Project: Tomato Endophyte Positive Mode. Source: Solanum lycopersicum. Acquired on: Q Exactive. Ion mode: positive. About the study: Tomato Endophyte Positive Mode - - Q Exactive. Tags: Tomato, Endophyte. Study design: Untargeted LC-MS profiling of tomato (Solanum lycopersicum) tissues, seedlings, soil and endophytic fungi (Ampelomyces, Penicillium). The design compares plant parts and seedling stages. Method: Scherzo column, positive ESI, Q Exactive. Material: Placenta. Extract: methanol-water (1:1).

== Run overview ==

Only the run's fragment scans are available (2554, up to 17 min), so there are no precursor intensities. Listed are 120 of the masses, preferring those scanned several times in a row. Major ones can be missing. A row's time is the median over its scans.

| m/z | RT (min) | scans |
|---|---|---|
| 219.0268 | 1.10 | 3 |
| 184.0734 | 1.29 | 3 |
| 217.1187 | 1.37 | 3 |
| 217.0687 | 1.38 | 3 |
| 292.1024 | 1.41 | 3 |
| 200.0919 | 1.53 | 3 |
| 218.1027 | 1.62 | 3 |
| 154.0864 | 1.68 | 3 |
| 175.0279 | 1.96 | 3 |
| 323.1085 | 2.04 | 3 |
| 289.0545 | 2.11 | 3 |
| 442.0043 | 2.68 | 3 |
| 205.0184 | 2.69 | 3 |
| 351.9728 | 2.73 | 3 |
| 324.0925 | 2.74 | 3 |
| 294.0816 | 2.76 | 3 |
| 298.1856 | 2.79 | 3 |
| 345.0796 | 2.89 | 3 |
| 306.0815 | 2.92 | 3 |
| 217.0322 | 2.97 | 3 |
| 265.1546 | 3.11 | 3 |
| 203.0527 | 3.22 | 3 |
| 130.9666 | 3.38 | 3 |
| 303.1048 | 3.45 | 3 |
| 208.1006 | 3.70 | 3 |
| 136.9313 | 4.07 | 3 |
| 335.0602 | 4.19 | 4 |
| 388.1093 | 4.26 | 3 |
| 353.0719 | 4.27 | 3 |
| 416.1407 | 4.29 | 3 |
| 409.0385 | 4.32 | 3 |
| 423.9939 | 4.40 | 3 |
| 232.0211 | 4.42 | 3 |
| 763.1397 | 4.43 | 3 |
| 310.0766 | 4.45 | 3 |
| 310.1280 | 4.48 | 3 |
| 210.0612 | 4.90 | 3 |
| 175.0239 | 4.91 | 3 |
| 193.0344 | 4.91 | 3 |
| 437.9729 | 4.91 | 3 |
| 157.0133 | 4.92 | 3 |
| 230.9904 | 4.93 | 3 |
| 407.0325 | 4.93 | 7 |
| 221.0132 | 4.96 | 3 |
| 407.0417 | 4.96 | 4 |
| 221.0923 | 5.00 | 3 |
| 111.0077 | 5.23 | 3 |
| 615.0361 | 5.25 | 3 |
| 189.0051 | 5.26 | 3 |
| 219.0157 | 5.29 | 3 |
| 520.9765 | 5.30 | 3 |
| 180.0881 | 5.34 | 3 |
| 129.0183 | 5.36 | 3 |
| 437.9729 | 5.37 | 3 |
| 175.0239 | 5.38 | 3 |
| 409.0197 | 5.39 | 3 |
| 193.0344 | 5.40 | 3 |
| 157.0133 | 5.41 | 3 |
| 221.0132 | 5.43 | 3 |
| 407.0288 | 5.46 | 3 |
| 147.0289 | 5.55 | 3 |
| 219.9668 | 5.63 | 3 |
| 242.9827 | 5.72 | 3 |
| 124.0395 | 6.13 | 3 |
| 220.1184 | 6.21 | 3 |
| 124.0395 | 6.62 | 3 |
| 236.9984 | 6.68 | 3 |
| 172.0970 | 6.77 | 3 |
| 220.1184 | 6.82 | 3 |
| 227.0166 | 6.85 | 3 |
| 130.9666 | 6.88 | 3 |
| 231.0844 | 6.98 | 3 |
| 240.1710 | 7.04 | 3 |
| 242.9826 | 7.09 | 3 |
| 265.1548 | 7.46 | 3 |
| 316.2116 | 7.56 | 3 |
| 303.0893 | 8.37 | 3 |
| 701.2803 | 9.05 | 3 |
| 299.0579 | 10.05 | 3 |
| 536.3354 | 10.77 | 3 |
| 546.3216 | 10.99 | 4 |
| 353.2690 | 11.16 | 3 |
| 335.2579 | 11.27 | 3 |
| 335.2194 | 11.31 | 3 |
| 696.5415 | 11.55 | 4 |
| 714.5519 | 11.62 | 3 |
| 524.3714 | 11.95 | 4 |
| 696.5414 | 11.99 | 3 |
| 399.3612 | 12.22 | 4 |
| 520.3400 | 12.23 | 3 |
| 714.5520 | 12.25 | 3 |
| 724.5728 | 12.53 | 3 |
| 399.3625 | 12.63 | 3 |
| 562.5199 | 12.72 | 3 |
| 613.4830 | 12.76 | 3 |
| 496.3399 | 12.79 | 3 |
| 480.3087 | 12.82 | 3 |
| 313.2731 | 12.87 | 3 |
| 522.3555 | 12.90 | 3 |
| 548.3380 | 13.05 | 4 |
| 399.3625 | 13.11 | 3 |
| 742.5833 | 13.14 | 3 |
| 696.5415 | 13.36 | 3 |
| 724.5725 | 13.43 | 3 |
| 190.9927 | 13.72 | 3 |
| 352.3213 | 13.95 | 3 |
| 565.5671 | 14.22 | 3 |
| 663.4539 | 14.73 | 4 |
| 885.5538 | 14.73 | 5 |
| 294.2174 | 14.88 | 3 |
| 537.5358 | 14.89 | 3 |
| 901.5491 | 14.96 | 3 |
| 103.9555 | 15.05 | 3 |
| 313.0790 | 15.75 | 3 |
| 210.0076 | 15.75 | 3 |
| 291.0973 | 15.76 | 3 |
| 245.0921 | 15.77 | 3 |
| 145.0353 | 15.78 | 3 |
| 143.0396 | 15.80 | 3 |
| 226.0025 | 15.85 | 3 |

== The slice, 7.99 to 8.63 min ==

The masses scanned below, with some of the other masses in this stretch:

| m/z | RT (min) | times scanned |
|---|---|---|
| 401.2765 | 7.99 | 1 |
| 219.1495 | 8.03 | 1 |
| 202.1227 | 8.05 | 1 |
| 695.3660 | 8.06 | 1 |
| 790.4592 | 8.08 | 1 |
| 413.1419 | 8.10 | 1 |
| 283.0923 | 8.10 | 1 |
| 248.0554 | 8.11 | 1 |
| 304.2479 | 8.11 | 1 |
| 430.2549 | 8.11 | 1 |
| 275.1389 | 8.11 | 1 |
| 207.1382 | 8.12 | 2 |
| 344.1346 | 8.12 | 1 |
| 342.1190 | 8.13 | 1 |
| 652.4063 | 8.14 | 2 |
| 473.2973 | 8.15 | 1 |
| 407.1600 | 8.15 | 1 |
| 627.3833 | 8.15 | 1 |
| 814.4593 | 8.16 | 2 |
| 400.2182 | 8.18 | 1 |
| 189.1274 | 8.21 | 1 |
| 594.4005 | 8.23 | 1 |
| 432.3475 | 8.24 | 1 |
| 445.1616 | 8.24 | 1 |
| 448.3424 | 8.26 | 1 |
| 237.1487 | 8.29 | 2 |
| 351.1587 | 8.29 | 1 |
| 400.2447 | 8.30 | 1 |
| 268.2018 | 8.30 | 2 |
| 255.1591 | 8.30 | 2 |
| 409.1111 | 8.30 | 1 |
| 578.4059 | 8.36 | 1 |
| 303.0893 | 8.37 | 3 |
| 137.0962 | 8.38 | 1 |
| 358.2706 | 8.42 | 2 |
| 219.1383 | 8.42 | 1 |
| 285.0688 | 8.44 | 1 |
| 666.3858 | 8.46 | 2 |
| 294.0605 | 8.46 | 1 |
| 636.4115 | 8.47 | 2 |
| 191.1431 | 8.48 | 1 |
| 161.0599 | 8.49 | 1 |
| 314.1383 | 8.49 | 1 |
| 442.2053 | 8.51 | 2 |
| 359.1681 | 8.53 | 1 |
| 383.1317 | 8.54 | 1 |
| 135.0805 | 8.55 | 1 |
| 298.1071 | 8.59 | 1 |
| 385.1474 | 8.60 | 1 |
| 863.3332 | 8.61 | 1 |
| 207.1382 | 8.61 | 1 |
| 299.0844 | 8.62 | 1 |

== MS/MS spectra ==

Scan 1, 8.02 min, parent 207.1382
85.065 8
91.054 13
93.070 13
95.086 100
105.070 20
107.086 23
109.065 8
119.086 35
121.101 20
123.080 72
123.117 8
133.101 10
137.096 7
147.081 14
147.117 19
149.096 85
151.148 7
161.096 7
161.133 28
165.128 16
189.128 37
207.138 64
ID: Composition C13H19O2+; not identified further.
Possible structures for C13H18O2 [M+H]+ (probability): 4-Oxo-b-ionone, CC(=O)C=CC1=C(C)C(=O)CCC1(C)C: 0.08; 3,5,5-trimethyl-4-[(E)-3-oxobut-1-enyl]cyclohex-2-en-1-one, CC(=O)C=CC1C(C)=CC(=O)CC1(C)C: 0.05; none of these: 0.87
Peak formulas, by exact mass: 85.065 C5H9O+; 91.054 C7H7+; 93.070 C7H9+; 95.086 C7H11+; 105.070 C8H9+; 107.086 C8H11+; 109.065 C7H9O+ (loss of C6H10O); 119.086 C9H11+ (loss of C4H8O2); 121.101 C9H13+ (loss of C4H6O2); 123.080 C8H11O+ (loss of C5H8O); 123.117 C9H15+ (loss of C4H4O2); 133.101 C10H13+ (loss of C3H6O2); 137.096 C9H13O+ (loss of C4H6O); 147.081 C10H11O+ (loss of C3H8O); 147.117 C11H15+ (loss of C2H4O2); 149.096 C10H13O+ (loss of C3H6O); 151.148 C11H19+ (loss of C2O2); 161.096 C11H13O+ (loss of C2H6O); 161.133 C12H17+ (loss of CH2O2); 165.128 C11H17O+ (loss of C2H2O); 189.128 C13H17O+ (loss of H2O); 207.138 C13H19O2+ precursor

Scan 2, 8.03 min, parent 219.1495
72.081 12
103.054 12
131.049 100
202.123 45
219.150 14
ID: [M+H]+ of C13H18N2O; best candidate, uncertain: Cinnamoyl putrescin, NCCCCNC(=O)C=Cc1ccccc1.
Possible structures for C13H18N2O [M+H]+ (probability): Cinnamoyl putrescin, NCCCCNC(=O)C=Cc1ccccc1: 0.67; none of these: 0.33
Peak formulas, by exact mass: 72.081 C4H10N+; 103.054 C8H7+; 131.049 C9H7O+ (loss of C4H12N2); 202.123 C13H16NO+ (loss of NH3); 219.150 C13H19N2O+ precursor

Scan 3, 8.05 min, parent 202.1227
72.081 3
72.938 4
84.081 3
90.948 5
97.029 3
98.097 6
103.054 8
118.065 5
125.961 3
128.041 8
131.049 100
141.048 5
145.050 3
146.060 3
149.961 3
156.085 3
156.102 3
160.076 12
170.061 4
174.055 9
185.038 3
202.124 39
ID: Appears at about the same time as scan 2, and the two masses fit one molecule, C13H18N2O, as [M+H]+ there and [M+H-NH3]+ here. The ion is then C13H16NO+.
Possible structures (probability): N-(3-hydroxybutyl)-3-phenylprop-2-enamide, CC(O)CCNC(=O)C=Cc1ccccc1 as [M+H-H2O]+: 0.10; CC(C)(N)COC(=O)C=Cc1ccccc1 as [M+H-H2O]+ (in silico): 0.06; N-(2-hydroxybutyl)-3-phenylprop-2-enamide, CCC(O)CNC(=O)C=Cc1ccccc1 as [M+H-H2O]+: 0.04; N-but-3-enyl-3-phenylprop-2-enamide, C=CCCNC(=O)C=Cc1ccccc1 as [M+H]+: 0.04; none of these: 0.76
Peak formulas, by exact mass: 98.097 C6H12N+; 103.054 C8H7+ (loss of C5H9NO); 118.065 C8H8N+ (loss of C5H8O); 131.049 C9H7O+ (loss of C4H9N); 160.076 C10H10NO+ (loss of C3H6); 202.124 C13H16NO+ precursor

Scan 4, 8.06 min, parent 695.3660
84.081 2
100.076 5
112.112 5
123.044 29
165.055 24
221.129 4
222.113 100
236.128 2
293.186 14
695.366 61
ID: Composition C37H51N4O9+; not identified further.
Peak formulas, by exact mass: 100.076 C5H10NO+; 112.112 C7H14N+; 123.044 C7H7O2+; 165.055 C9H9O3+; 221.129 C12H17N2O2+; 222.113 C12H16NO3+; 293.186 C16H25N2O3+; 695.366 C37H51N4O9+ precursor

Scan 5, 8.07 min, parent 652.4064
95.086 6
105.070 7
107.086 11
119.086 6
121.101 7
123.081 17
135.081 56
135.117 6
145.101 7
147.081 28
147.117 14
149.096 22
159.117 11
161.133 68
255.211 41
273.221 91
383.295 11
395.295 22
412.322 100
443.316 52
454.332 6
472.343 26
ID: C35H58NO10+; most likely C35H57NO10 as [M+H]+. No structure assigned. This scan alone may not settle the call.
Peak formulas, by exact mass: 95.086 C7H11+; 105.070 C8H9+; 107.086 C8H11+; 119.086 C9H11+; 121.101 C9H13+; 123.081 C8H11O+; 135.081 C9H11O+; 135.117 C10H15+; 145.101 C11H13+; 147.081 C10H11O+; 147.117 C11H15+; 149.096 C10H13O+; 159.117 C12H15+; 161.133 C12H17+; 255.211 C19H27+; 273.221 C19H29O+; 383.295 C26H39O2+; 395.295 C27H39O2+; 412.322 C27H42NO2+; 443.316 C28H43O4+; 454.332 C29H44NO3+; 472.343 C29H46NO4+

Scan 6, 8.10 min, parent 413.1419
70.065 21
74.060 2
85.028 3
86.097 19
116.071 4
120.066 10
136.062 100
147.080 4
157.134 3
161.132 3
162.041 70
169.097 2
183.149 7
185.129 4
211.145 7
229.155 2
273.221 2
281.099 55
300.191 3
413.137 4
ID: Formula C15H20N6O8, ion [M+H]+. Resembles N6-Threonylcarbamoyladenosine (CC(O)C(NC(=O)Nc1ncnc2c1ncn2C1OC(CO)C(O)C1O)C(=O)O) but not peak for peak; possibly an isomer.
Peak formulas, by exact mass: 74.060 C3H8NO+; 85.028 C4H5O2+; 120.066 C4H10NO3+; 136.062 C5H6N5+; 162.041 C6H4N5O+; 281.099 C10H13N6O4+

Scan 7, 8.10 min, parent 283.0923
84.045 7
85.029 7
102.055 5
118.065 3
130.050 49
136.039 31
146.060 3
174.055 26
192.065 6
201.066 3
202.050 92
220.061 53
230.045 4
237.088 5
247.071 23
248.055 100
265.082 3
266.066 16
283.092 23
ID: Composition C12H15N2O6+; not identified further. Likely class: Carboxylic acids and derivatives.
Peak formulas, by exact mass: 84.045 C4H6NO+; 85.029 C4H5O2+; 102.055 C4H8NO2+; 130.050 C5H8NO3+; 136.039 C7H6NO2+; 174.055 C10H8NO2+; 192.065 C10H10NO3+ (loss of C2H5NO3); 202.050 C11H8NO3+; 220.061 C11H10NO4+ (loss of CH5NO2); 230.045 C12H8NO4+ (loss of 2 H2O + NH3); 237.088 C11H13N2O4+ (loss of CH2O2); 247.071 C12H11N2O4+ (loss of 2 H2O); 248.055 C12H10NO5+ (loss of H2O + NH3); 266.066 C12H12NO6+ (loss of NH3); 283.092 C12H15N2O6+ precursor

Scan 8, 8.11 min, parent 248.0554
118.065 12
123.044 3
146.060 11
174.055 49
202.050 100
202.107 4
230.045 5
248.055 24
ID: Composition C12H10NO5+; not identified further.
Peak formulas, by exact mass: 118.065 C8H8N+; 146.060 C9H8NO+; 174.055 C10H8NO2+ (loss of C2H2O3); 202.050 C11H8NO3+ (loss of CH2O2); 230.045 C12H8NO4+ (loss of H2O); 248.055 C12H10NO5+ precursor

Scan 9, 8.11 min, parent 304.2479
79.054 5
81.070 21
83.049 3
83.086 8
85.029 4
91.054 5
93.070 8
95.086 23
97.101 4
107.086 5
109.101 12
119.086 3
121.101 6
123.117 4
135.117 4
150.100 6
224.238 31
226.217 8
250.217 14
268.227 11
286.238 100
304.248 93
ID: C16H34NO4+; most likely C16H33NO4 as [M+H]+. No structure assigned.
Peak formulas, by exact mass: 79.054 C6H7+; 81.070 C6H9+; 83.086 C6H11+; 91.054 C7H7+; 93.070 C7H9+; 95.086 C7H11+; 97.101 C7H13+; 107.086 C8H11+; 109.101 C8H13+; 121.101 C9H13+; 224.238 C15H30N+ (loss of CH4O4); 226.217 C14H28NO+ (loss of C2H6O3); 250.217 C16H28NO+ (loss of 3 H2O); 268.227 C16H30NO2+ (loss of 2 H2O); 286.238 C16H32NO3+ (loss of H2O); 304.248 C16H34NO4+ precursor

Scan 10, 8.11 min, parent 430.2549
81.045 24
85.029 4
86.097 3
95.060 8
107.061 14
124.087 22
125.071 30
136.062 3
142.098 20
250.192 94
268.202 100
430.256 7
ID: C20H36N3O7+; most likely C20H35N3O7 as [M+H]+. No structure assigned.
Possible structures for C20H35N3O7 [M+H]+ (probability): CCCCCCCC(=O)NC(COC1OC(CO)C(O)C(O)C1O)Cc1cnc[nH]1 (in silico): 0.22; none of these: 0.78
Peak formulas, by exact mass: 81.045 C4H5N2+; 85.029 C4H5O2+; 95.060 C5H7N2+; 107.061 C6H7N2+; 124.087 C6H10N3+; 125.071 C6H9N2O+; 142.098 C6H12N3O+; 250.192 C14H24N3O+; 268.202 C14H26N3O2+; 430.256 C20H36N3O7+ precursor

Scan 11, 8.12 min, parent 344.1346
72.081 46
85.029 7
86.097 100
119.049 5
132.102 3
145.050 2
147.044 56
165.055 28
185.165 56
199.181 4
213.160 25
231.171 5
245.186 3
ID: Composition C15H22NO8+; not identified further.
Peak formulas, by exact mass: 85.029 C4H5O2+; 119.049 C8H7O+; 147.044 C9H7O2+; 165.055 C9H9O3+

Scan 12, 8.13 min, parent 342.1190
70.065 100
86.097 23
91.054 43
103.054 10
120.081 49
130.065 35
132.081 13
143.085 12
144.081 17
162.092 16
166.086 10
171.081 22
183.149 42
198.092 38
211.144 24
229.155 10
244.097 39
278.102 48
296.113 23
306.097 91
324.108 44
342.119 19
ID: C15H20NO8+; most likely C15H19NO8 as [M+H]+. No structure assigned.
Possible structures for C15H19NO8 [M+H]+ (probability): O=C(O)C(Cc1ccccc1)NCC(=O)C(O)C(O)C(O)C(=O)O: 0.13; O=C(O)C(Cc1ccccc1)NC(=O)C1OC(O)C(O)C(O)C1O (in silico): 0.11; none of these: 0.76
Peak formulas, by exact mass: 70.065 C4H8N+; 86.097 C5H12N+; 91.054 C7H7+; 103.054 C8H7+; 120.081 C8H10N+; 130.065 C9H8N+; 132.081 C9H10N+; 143.085 C11H11+; 144.081 C10H10N+; 162.092 C10H12NO+; 166.086 C9H12NO2+; 171.081 C12H11O+; 198.092 C13H12NO+; 244.097 C14H14NO3+; 278.102 C14H16NO5+ (loss of CH2O2 + H2O); 296.113 C14H18NO6+ (loss of CH2O2); 306.097 C15H16NO6+ (loss of 2 H2O); 324.108 C15H18NO7+ (loss of H2O); 342.119 C15H20NO8+ precursor

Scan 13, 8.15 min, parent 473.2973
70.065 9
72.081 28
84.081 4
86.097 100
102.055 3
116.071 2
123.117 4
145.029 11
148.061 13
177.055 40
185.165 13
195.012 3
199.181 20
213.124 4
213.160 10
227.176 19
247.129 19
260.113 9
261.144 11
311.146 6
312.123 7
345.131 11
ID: C22H41N4O7+; most likely C22H40N4O7 as [M+H]+. No structure assigned.
Peak formulas, by exact mass: 70.065 C4H8N+; 72.081 C4H10N+; 86.097 C5H12N+; 123.117 C9H15+; 145.029 C9H5O2+; 148.061 C5H10NO4+; 177.055 C10H9O3+; 185.165 C10H21N2O+; 199.181 C11H23N2O+; 213.124 C10H17N2O3+; 213.160 C11H21N2O2+; 227.176 C12H23N2O2+; 247.129 C10H19N2O5+; 260.113 C11H18NO6+; 261.144 C11H21N2O5+

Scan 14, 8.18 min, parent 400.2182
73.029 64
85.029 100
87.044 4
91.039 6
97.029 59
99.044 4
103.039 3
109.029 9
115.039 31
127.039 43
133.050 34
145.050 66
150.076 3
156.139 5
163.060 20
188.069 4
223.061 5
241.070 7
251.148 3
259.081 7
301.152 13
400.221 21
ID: C16H34NO10+; most likely C16H30O10 as [M+NH4]+. No structure assigned. Likely class: Fatty Acyls.
Possible structures for C16H30O10 [M+NH4]+ (probability): CC(C)CCOC1OC(COC2OCC(O)C(O)C2O)C(O)C(O)C1O: 0.10; CCCCCOC1OC(COC2OCC(O)C(O)C2O)C(O)C(O)C1O (in silico): 0.08; none of these: 0.82
Peak formulas, by exact mass: 73.029 C3H5O2+; 85.029 C4H5O2+; 91.039 C3H7O3+; 97.029 C5H5O2+; 109.029 C6H5O2+; 115.039 C5H7O3+; 127.039 C6H7O3+; 133.050 C5H9O4+; 145.050 C6H9O4+; 156.139 C9H18NO+; 163.060 C6H11O5+; 301.152 C14H23NO6+•; 400.221 C16H34NO10+ precursor

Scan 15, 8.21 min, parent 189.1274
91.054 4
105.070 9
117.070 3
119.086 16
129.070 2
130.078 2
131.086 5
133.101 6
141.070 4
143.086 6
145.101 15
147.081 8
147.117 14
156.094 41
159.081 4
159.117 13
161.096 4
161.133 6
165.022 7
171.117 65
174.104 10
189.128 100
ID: Composition C13H17O+; not identified further.
Peak formulas, by exact mass: 91.054 C7H7+ (loss of C6H10O); 105.070 C8H9+ (loss of C5H8O); 117.070 C9H9+ (loss of C4H8O); 119.086 C9H11+ (loss of C4H6O); 131.086 C10H11+ (loss of C3H6O); 133.101 C10H13+ (loss of C3H4O); 141.070 C11H9+; 143.086 C11H11+ (loss of C2H6O); 145.101 C11H13+ (loss of C2H4O); 147.081 C10H11O+ (loss of C3H6); 147.117 C11H15+ (loss of C2H2O); 156.094 C12H12+•; 159.081 C11H11O+ (loss of C2H6); 159.117 C12H15+ (loss of CH2O); 161.096 C11H13O+ (loss of C2H4); 161.133 C12H17+ (loss of CO); 171.117 C13H15+ (loss of H2O); 174.104 C12H14O+•; 189.128 C13H17O+ precursor

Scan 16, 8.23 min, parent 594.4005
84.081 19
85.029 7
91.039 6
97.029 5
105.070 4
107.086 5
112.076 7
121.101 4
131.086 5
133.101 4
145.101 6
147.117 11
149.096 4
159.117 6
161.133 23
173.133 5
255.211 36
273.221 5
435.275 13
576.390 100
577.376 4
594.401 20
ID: C33H56NO8+; most likely C33H55NO8 as [M+H]+. No structure assigned. Likely class: Steroids and steroid derivatives.
Possible structures for C33H55NO8 [M+H]+ (probability): CC1CNC2(OC3CC4C5CCC6CC(OC7OC(CO)C(O)C(O)C7O)CCC6(C)C5CCC4(C)C3C2C)C(O)C1 (in silico): 0.12; none of these: 0.88
Peak formulas, by exact mass: 84.081 C5H10N+; 85.029 C4H5O2+; 91.039 C3H7O3+; 97.029 C5H5O2+; 105.070 C8H9+; 107.086 C8H11+; 112.076 C6H10NO+; 121.101 C9H13+; 131.086 C10H11+; 145.101 C11H13+; 147.117 C11H15+; 159.117 C12H15+; 161.133 C12H17+; 173.133 C13H17+; 255.211 C19H27+; 273.221 C19H29O+; 435.275 C25H39O6+; 576.390 C33H54NO7+ (loss of H2O); 577.376 C33H53O8+ (loss of NH3); 594.401 C33H56NO8+ precursor

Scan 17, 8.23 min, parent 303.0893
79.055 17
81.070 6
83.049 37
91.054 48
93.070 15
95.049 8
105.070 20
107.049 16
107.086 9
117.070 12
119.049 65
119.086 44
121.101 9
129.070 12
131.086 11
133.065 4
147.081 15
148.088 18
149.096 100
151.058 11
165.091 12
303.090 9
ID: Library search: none. Tentative formulas, best first: C13H19O6S+, score 0.77; C16H16ClN2O2+, score 0.21. Top candidate: [M+H]+ of C13H18O6S. If C13H19O6S+: assigned ions: 165.091 C10H13O2+, 151.058 C9H11S+, 149.096 C10H13O+, 147.081 C10H11O+, 133.065 C9H9O+, 131.086 C10H11+, 129.070 C10H9+, 121.101 C9H13+, 119.086 C9H11+, 119.049 C8H7O+, 117.070 C9H9+, 107.086 C8H11+, 107.049 C7H7O+, 105.070 C8H9+, 95.049 C6H7O+, 93.070 C7H9+, 91.054 C7H7+, 83.049 C5H7O+, 81.070 C6H9+, 79.055 C6H7+.

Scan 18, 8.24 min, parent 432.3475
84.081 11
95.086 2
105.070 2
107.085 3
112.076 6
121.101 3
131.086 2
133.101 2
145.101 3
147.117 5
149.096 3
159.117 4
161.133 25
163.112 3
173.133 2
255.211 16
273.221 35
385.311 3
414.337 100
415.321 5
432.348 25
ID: C27H46NO3+; most likely C27H45NO3 as [M+H]+. No structure assigned. Likely class: Steroids and steroid derivatives.
Possible structures for C27H45NO3 [M+H]+ (probability): CC1CNC2(OC3CC4C5CCC6CC(O)CCC6(C)C5CCC4(C)C3C2C)C(O)C1: 0.10; none of these: 0.90
Peak formulas, by exact mass: 84.081 C5H10N+; 112.076 C6H10NO+; 147.117 C11H15+; 161.133 C12H17+; 255.211 C19H27+; 273.221 C19H29O+; 414.337 C27H44NO2+ (loss of H2O); 415.321 C27H43O3+ (loss of NH3); 432.348 C27H46NO3+ precursor

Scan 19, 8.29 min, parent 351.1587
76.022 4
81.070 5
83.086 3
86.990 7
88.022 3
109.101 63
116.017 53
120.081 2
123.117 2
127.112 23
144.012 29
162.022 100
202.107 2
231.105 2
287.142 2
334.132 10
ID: Best ion formula, uncertain: C14H27N2O6S+. Likely class: Carboxylic acids and derivatives.
Possible structures for C14H26N2O6S [M+H]+ (probability): CCCCCC(O)C(CC(=O)O)SCC(N)C(=O)NCC(=O)O (in silico): 0.12; none of these: 0.88
Peak formulas, by exact mass: 76.022 C2H6NS+; 81.070 C6H9+; 86.990 C3H3OS+; 109.101 C8H13+; 116.017 C4H6NOS+; 127.112 C8H15O+; 144.012 C5H6NO2S+; 162.022 C5H8NO3S+; 334.132 C14H24NO6S+ (loss of NH3)

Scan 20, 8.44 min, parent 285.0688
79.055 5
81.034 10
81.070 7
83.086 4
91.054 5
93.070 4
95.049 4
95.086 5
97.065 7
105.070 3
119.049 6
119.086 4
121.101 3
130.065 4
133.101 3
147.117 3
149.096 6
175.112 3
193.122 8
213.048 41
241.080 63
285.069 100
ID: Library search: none. Tentative formulas, best first: C15H13N2O2S+, score 0.39; C9H14N2NaO7+, score 0.16. Precursor loses CO2 to 241.080. Small ions: 130.065 C9H8N+, 119.086 C9H11+, 105.070 C8H9+, 95.049 C6H7O+, 93.070 C7H9+, 91.054 C7H7+, 83.086 C6H11+, 81.070 C6H9+, 81.034 C5H5O+, 79.055 C6H7+.

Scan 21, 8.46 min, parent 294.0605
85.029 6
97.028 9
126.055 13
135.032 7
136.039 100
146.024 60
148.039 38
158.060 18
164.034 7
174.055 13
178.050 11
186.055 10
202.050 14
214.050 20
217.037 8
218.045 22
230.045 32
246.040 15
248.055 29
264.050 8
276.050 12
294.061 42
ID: Composition C13H12NO7+; not identified further.
Peak formulas, by exact mass: 85.029 C4H5O2+; 97.028 C5H5O2+; 126.055 C6H8NO2+; 136.039 C7H6NO2+; 148.039 C8H6NO2+; 158.060 C10H8NO+; 164.034 C8H6NO3+; 174.055 C10H8NO2+; 178.050 C9H8NO3+; 186.055 C11H8NO2+; 202.050 C11H8NO3+ (loss of C2H4O4); 214.050 C12H8NO3+ (loss of CH4O4); 218.045 C11H8NO4+ (loss of C2H4O3); 230.045 C12H8NO4+ (loss of CH2O2 + H2O); 246.040 C12H8NO5+ (loss of CH4O2); 248.055 C12H10NO5+ (loss of CH2O2); 264.050 C12H10NO6+ (loss of CH2O); 276.050 C13H10NO6+ (loss of H2O); 294.061 C13H12NO7+ precursor

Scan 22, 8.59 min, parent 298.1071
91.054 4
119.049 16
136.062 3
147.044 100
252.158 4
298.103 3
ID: Composition C17H16NO4+; not identified further.
Peak formulas, by exact mass: 91.054 C7H7+; 119.049 C8H7O+; 147.044 C9H7O2+

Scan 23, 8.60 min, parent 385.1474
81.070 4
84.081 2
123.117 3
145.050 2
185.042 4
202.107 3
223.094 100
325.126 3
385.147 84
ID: C16H26NaO9+; most likely C16H26O9 as [M+Na]+. No structure assigned.
Peak formulas, by exact mass: 185.042 C6H10NaO5+; 223.094 C10H16NaO4+; 385.147 C16H26NaO9+ precursor

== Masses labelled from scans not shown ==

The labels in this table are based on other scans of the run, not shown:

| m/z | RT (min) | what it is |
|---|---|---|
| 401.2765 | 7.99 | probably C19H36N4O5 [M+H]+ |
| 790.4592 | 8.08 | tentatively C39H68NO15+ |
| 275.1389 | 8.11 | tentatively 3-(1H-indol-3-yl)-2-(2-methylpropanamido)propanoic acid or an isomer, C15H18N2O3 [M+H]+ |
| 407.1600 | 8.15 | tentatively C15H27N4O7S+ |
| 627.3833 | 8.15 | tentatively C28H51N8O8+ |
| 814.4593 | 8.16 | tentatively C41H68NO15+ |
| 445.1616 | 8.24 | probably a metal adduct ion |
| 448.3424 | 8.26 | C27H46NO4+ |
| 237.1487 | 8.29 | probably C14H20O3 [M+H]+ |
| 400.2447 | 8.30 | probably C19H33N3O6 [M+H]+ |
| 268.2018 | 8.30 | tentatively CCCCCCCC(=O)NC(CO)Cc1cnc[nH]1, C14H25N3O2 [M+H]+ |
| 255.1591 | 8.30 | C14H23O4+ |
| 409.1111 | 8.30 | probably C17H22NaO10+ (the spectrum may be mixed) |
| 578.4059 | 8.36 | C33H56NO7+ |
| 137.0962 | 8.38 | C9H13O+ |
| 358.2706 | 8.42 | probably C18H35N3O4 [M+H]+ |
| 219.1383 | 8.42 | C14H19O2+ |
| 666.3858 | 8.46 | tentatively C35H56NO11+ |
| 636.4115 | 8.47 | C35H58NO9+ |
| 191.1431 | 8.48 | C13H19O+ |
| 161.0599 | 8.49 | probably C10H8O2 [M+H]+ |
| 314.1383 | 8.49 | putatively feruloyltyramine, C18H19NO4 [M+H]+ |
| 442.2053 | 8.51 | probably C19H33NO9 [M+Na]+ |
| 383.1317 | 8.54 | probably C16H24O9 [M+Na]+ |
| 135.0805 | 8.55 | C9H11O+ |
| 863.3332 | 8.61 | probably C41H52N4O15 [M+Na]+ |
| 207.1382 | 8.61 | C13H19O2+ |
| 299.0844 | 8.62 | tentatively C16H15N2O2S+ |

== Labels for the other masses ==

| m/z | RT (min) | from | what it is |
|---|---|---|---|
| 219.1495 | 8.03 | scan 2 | tentatively Cinnamoyl putrescin, C13H18N2O [M+H]+ |
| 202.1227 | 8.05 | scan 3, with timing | probably [M+H-NH3]+ of the molecule that gives 219.1495 (tentatively Cinnamoyl putrescin) |
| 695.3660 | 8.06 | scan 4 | C37H51N4O9+ |
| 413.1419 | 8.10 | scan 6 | tentatively N6-Threonylcarbamoyladenosine or an isomer, C15H20N6O8 [M+H]+ |
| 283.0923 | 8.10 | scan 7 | C12H15N2O6+ |
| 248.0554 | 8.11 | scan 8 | C12H10NO5+ |
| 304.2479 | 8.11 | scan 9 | probably C16H33NO4 [M+H]+ |
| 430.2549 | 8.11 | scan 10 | probably C20H35N3O7 [M+H]+ |
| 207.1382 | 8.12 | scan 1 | C13H19O2+ |
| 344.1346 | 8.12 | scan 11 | C15H22NO8+ |
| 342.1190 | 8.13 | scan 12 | probably C15H19NO8 [M+H]+ |
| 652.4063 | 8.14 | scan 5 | probably C35H57NO10 [M+H]+ |
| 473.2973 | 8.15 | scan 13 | probably C22H40N4O7 [M+H]+ |
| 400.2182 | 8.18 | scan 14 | probably C16H30O10 [M+NH4]+ |
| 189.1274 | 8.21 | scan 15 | C13H17O+ |
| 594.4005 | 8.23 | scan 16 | probably C33H55NO8 [M+H]+ |
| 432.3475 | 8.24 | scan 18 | probably C27H45NO3 [M+H]+ |
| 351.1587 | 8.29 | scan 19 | tentatively C14H27N2O6S+ |
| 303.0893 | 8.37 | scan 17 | no label |
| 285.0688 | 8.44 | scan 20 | no label |
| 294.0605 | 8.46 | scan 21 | C13H12NO7+ |
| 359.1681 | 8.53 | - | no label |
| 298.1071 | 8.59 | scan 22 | C17H16NO4+ |
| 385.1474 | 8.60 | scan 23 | probably C16H26O9 [M+Na]+ |

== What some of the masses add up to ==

- At 8.03 min, 2 masses probably come from one molecule, tentatively Cinnamoyl putrescin (C13H18N2O): 219.1495 [M+H]+ and 202.1227 [M+H-NH3]+.